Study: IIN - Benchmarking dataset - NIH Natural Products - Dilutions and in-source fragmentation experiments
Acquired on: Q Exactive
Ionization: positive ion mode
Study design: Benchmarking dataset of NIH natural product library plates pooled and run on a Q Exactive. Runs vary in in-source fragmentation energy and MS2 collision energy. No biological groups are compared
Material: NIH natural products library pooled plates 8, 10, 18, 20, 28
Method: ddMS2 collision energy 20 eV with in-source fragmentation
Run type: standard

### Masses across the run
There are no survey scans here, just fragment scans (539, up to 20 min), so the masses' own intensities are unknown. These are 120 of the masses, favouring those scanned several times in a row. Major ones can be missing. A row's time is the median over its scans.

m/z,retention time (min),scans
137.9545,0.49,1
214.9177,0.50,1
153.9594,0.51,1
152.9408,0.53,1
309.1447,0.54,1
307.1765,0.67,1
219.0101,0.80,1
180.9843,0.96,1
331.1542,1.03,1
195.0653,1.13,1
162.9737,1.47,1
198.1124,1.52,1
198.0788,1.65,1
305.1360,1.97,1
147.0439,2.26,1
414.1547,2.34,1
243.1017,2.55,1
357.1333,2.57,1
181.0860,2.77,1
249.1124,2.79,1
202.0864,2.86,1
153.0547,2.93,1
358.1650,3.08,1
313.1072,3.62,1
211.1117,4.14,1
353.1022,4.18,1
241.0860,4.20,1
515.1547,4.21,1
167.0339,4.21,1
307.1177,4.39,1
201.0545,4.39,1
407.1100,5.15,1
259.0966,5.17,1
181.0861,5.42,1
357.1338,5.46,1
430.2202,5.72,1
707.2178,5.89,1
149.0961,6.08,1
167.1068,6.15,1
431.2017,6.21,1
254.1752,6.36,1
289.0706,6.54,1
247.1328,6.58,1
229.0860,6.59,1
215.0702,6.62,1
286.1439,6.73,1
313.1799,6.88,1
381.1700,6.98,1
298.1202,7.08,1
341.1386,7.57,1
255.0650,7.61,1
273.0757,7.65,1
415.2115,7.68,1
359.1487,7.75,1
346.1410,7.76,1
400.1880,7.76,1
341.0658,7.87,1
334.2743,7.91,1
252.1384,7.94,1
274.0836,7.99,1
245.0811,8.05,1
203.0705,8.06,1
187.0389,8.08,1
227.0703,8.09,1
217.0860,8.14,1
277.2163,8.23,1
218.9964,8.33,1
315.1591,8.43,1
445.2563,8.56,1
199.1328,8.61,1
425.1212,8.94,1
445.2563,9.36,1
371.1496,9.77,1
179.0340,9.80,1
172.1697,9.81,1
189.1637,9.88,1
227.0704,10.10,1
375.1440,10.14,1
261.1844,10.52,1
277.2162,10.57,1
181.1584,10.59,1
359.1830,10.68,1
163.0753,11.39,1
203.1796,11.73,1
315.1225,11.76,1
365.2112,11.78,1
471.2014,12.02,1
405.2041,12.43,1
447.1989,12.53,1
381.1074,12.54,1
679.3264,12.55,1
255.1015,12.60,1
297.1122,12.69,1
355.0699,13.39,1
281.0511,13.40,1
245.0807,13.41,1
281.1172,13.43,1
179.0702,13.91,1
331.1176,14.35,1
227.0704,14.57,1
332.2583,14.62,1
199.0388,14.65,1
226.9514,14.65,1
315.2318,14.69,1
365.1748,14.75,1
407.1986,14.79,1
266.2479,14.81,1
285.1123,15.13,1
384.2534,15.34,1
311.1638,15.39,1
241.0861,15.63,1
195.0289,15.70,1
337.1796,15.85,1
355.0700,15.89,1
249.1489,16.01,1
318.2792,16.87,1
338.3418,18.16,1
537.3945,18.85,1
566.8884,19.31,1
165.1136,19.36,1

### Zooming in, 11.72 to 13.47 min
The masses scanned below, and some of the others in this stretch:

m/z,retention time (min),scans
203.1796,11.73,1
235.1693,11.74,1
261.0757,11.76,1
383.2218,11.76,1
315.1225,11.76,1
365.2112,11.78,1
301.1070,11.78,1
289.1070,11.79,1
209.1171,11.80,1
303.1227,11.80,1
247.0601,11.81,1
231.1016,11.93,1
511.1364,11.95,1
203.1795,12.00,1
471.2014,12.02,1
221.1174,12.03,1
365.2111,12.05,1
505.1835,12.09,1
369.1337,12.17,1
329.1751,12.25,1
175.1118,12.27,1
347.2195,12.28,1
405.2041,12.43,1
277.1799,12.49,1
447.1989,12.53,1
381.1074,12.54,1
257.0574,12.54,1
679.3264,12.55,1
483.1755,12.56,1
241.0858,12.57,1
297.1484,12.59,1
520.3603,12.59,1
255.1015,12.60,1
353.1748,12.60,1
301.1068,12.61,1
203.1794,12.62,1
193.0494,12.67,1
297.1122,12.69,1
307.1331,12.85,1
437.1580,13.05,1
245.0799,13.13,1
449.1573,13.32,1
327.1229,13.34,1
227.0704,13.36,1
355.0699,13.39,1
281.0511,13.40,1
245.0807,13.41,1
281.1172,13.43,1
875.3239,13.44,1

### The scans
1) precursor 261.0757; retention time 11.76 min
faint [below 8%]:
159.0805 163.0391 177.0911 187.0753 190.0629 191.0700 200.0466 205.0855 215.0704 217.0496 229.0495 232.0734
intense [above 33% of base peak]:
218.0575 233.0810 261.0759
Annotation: Composition C14H13O5+; not identified further.

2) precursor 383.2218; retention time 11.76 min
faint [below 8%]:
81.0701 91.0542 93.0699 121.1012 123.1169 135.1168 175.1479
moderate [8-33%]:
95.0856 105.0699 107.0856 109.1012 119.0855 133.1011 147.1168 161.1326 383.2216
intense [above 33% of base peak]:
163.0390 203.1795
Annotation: Putatively 7-[(6-hydroxy-5,5,8a-trimethyl-2-methylidene-3,4,4a,6,7,8-hexahydro-1H-naphthalen-1-yl)methoxy]chromen-2-one (C24H30O4, [M+H]+): C=C1CCC2C(C)(C)C(O)CCC2(C)C1COc1ccc2ccc(=O)oc2c1 Regioisomers cannot be ruled out by MS2. (Phenylpropanoids and polyketides / Coumarins and derivatives)

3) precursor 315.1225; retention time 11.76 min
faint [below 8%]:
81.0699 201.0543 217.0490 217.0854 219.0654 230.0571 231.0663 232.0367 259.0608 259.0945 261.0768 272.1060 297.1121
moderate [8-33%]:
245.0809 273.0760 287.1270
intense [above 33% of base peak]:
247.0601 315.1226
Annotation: Composition C18H19O5+; not identified further.

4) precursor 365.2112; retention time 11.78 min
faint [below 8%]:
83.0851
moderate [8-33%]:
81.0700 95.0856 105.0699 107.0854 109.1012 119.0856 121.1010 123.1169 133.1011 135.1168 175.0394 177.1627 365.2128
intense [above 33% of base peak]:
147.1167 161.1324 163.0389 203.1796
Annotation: Comes out with scan 2, and the two masses fit one molecule, C24H30O4, as [M+H]+ there and [M+H-H2O]+ here. That would make the ion C24H29O3+.

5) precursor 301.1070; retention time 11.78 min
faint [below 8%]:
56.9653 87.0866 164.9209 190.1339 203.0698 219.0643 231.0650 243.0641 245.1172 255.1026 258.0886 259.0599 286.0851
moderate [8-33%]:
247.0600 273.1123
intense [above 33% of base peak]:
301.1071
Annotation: Composition C17H17O5+; not identified further.

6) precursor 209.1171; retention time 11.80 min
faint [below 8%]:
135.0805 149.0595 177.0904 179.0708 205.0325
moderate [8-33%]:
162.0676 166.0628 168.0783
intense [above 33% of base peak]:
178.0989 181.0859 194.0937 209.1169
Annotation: Composition C12H17O3+; not identified further.
Ranked candidates:
alpha-Asarone, CC=Cc1cc(OC)c(OC)cc1OC as [M+H]+, p=10%
Isoelemicin, CC=Cc1cc(OC)c(OC)c(OC)c1 as [M+H]+, p=10%
1-(3,4,5-trimethoxyphenyl)propan-2-ol, COc1cc(CC(C)O)cc(OC)c1OC as [M+H-H2O]+ (in silico), p=3%
not listed, p=77%

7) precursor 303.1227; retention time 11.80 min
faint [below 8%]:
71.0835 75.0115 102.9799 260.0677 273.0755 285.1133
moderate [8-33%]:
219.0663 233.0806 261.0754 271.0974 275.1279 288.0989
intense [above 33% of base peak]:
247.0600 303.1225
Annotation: Composition C17H19O5+; not identified further.

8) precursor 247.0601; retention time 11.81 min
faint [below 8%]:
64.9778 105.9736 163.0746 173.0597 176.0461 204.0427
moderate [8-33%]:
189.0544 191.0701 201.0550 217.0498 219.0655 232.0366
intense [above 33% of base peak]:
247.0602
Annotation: Composition C13H11O5+; not identified further.

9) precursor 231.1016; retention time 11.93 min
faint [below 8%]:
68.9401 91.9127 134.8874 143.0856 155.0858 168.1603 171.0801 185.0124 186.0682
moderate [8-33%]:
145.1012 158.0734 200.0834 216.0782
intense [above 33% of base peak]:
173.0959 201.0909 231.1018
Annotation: Composition C14H15O3+; not identified further.

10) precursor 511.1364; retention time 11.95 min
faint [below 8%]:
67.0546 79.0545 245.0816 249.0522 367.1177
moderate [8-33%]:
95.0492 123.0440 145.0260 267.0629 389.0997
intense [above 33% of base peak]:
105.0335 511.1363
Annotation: C28H24NaO8+; most likely C28H24O8 as [M+Na]+. No structure assigned. Class: Benzene and substituted derivatives.
Ranked candidates for C28H24O8 [M+Na]+:
O=C(OCC1=CC(OC(=O)c2ccccc2)C(O)C(OC(=O)c2ccccc2)C1O)c1ccccc1, p=23%
O=C(OCC1=CC(O)C(O)C(OC(=O)c2ccccc2)C1OC(=O)c1ccccc1)c1ccccc1, p=12%
O=C(OCC1=CC(OC(=O)c2ccccc2)C(OC(=O)c2ccccc2)C(O)C1O)c1ccccc1, p=9%
O=C(OCC(OC(=O)c1ccccc1)C1C(=O)CC(O)C1OC(=O)c1ccccc1)c1ccccc1, p=3%
not listed, p=53%

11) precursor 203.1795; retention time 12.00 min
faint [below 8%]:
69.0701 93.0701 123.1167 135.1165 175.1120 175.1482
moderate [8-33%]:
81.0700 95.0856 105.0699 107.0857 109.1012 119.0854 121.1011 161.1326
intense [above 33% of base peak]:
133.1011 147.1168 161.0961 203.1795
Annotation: Composition C15H23+; not identified further.

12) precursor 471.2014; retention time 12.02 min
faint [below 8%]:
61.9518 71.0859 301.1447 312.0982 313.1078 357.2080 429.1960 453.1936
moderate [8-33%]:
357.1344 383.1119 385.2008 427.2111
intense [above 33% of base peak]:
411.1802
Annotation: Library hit: Physodic acid; C26H30O8; [M+H]+; CCCCCC(=O)Cc1cc(O)cc2c1C(=O)Oc1cc(O)c(C(=O)O)c(CCCCC)c1O2. No standard was run, so an isomer is possible. (Phenylpropanoids and polyketides > Depsides and depsidones)

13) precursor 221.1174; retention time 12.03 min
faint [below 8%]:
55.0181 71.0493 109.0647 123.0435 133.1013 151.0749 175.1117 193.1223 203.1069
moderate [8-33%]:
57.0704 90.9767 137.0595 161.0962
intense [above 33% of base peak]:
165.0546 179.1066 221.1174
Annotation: Composition C13H17O3+; not identified further.

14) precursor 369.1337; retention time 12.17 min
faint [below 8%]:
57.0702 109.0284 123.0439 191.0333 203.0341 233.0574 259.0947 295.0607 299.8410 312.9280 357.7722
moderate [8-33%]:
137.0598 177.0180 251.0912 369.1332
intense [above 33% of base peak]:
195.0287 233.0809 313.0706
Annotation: Composition C21H21O6+; not identified further.

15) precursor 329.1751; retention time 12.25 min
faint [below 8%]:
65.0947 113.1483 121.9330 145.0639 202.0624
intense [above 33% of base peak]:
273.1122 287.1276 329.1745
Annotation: C20H25O4+; most likely C20H24O4 as [M+H]+. No structure assigned. Class: Coumarins and derivatives.

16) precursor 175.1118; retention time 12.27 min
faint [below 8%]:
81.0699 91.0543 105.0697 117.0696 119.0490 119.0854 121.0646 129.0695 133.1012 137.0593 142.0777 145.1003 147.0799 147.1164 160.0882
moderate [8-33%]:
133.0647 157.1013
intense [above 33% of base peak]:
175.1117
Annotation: Composition C12H15O+; not identified further.

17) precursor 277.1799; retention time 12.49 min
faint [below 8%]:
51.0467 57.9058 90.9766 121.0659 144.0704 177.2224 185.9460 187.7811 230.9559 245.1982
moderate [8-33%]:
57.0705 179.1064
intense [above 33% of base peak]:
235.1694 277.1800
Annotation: Tentatively (2,6-ditert-butyl-4-formylphenyl) acetate, CC(=O)Oc1c(C(C)(C)C)cc(C=O)cc1C(C)(C)C or a related isomer (C17H24O3, [M+H]+).
Ranked candidates for C17H24O3 [M+H]+:
(2,6-ditert-butyl-4-formylphenyl) acetate, CC(=O)Oc1c(C(C)(C)C)cc(C=O)cc1C(C)(C)C, p=38%
(2,4-ditert-butyl-6-formylphenyl) acetate, CC(=O)Oc1c(C=O)cc(C(C)(C)C)cc1C(C)(C)C, p=5%
(3,6-ditert-butyl-2-formylphenyl) acetate, CC(=O)Oc1c(C(C)(C)C)ccc(C(C)(C)C)c1C=O, p=3%
CC(=O)OC=C1C=C(C(C)(C)C)C(=O)C(C(C)(C)C)=C1, p=3%
not listed, p=51%

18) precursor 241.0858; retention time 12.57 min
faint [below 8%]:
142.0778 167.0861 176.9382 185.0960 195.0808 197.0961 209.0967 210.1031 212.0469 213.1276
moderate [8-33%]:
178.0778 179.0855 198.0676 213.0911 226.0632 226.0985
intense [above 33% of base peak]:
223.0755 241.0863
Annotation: C15H13O3+; most likely C15H12O3 as [M+H]+. No structure assigned.

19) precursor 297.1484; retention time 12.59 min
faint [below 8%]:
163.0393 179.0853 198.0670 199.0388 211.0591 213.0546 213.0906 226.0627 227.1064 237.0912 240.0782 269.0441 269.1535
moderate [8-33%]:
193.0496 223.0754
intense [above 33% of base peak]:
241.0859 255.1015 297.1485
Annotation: Composition C19H21O3+; not identified further. Class: Coumarins and derivatives.

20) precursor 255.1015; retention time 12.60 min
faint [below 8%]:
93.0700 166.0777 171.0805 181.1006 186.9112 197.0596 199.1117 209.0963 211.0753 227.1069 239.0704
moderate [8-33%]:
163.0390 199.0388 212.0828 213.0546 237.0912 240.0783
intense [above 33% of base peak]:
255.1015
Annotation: Composition C16H15O3+; not identified further.

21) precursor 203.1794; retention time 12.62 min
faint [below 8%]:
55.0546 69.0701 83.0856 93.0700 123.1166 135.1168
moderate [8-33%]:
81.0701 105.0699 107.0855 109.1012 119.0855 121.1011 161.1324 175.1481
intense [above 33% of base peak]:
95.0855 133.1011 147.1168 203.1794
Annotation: Composition C15H23+; not identified further.

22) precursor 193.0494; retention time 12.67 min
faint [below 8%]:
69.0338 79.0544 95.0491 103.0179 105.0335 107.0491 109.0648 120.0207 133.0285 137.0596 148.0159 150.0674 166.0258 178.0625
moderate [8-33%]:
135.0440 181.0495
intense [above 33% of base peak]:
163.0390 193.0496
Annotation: Composition C10H9O4+; not identified further.

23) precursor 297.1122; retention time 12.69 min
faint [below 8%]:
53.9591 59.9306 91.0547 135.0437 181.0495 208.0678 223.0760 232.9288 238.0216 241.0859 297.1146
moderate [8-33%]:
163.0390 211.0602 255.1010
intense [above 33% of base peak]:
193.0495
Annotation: Composition C18H17O4+; not identified further.

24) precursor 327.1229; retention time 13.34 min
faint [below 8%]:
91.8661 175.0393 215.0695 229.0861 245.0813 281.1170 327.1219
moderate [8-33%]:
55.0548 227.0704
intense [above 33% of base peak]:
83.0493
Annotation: Composition C19H19O5+; not identified further. Class: Coumarins and derivatives.
Ranked candidates for C19H20O6 [M+H-H2O]+:
Lasepitin, CC=C(C)C(=O)OC1c2c(ccc3ccc(=O)oc23)OC(C)(C)C1O, p=10%
Isolaserpitin, CC=C(C)C(=O)OC1C(O)c2c(ccc3ccc(=O)oc23)OC1(C)C, p=4%
CC(C)=CC(=O)OC1C(O)c2c(ccc3ccc(=O)oc23)OC1(C)C, p=3%
not listed, p=83%

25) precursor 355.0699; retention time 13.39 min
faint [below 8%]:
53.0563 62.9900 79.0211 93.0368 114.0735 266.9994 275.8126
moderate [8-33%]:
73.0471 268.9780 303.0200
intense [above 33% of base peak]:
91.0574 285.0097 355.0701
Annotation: Likely siloxane background ion.

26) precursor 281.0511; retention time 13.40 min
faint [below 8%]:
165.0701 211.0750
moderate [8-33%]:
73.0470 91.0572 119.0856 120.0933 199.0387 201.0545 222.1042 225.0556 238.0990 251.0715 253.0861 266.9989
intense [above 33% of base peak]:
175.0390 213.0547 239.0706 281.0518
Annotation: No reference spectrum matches. No confident formula.

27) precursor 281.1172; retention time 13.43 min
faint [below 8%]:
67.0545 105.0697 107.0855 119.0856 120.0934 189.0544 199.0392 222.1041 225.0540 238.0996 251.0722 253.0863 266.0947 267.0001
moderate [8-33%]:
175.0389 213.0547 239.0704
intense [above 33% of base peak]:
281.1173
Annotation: Composition C18H17O3+; not identified further.

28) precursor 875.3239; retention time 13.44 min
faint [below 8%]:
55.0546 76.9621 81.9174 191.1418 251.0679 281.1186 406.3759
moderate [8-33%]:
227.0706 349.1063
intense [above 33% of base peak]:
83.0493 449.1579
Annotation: Composition C48H52NaO14+; not identified further. Class: Coumarins and derivatives.

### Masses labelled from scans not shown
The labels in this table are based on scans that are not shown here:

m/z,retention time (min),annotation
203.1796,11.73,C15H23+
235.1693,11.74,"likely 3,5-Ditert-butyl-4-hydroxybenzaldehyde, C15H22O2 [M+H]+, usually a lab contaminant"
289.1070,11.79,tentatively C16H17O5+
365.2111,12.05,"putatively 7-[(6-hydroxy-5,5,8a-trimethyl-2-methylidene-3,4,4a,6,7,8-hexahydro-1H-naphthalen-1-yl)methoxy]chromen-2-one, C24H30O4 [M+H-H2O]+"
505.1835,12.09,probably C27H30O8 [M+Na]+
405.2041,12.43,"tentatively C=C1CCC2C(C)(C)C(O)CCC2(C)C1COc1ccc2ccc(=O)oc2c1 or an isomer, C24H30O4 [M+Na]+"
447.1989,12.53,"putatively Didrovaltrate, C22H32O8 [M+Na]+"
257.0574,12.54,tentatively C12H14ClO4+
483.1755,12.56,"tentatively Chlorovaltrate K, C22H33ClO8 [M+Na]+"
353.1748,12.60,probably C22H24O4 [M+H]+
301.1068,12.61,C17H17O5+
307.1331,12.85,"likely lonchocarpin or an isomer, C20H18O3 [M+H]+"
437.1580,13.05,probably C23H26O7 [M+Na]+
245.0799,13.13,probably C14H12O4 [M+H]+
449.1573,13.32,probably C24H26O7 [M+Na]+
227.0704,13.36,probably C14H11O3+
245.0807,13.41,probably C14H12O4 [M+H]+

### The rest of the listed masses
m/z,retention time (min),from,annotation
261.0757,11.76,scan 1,C14H13O5+
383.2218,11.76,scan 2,"putatively 7-[(6-hydroxy-5,5,8a-trimethyl-2-methylidene-3,4,4a,6,7,8-hexahydro-1H-naphthalen-1-yl)methoxy]chromen-2-one, C24H30O4 [M+H]+"
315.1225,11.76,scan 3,C18H19O5+
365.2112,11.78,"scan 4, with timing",probably [M+H-H2O]+ of the molecule that gives 383.2218 (C24H30O4)
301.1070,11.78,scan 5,C17H17O5+
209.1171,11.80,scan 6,C12H17O3+
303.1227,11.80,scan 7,C17H19O5+
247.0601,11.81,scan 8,C13H11O5+
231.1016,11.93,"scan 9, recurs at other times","C14H15O3+ (perhaps background, or a peak's tail)"
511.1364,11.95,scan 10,probably C28H24O8 [M+Na]+
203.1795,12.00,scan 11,C15H23+
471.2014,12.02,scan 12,"putatively Physodic acid, C26H30O8 [M+H]+"
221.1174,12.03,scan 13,C13H17O3+
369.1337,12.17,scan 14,C21H21O6+
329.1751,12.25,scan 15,probably C20H24O4 [M+H]+
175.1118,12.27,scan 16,C12H15O+
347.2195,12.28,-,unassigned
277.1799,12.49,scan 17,"tentatively (2,6-ditert-butyl-4-formylphenyl) acetate or an isomer, C17H24O3 [M+H]+, usually a lab contaminant"
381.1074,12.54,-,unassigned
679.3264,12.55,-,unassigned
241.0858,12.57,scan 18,probably C15H12O3 [M+H]+
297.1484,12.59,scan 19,C19H21O3+
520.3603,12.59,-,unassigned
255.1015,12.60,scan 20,C16H15O3+
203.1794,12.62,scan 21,C15H23+
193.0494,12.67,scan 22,C10H9O4+
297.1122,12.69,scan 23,C18H17O4+
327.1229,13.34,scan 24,C19H19O5+
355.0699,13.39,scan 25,probably a siloxane background ion
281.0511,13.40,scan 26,unassigned
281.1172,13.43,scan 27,C18H17O3+
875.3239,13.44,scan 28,C48H52NaO14+

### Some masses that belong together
- At 11.76 min, 2 masses probably come from one molecule, putatively 7-[(6-hydroxy-5,5,8a-trimethyl-2-methylidene-3,4,4a,6,7,8-hexahydro-1H-naphthalen-1-yl)methoxy]chromen-2-one (C24H30O4): 383.2218 [M+H]+ and 365.2112 [M+H-H2O]+.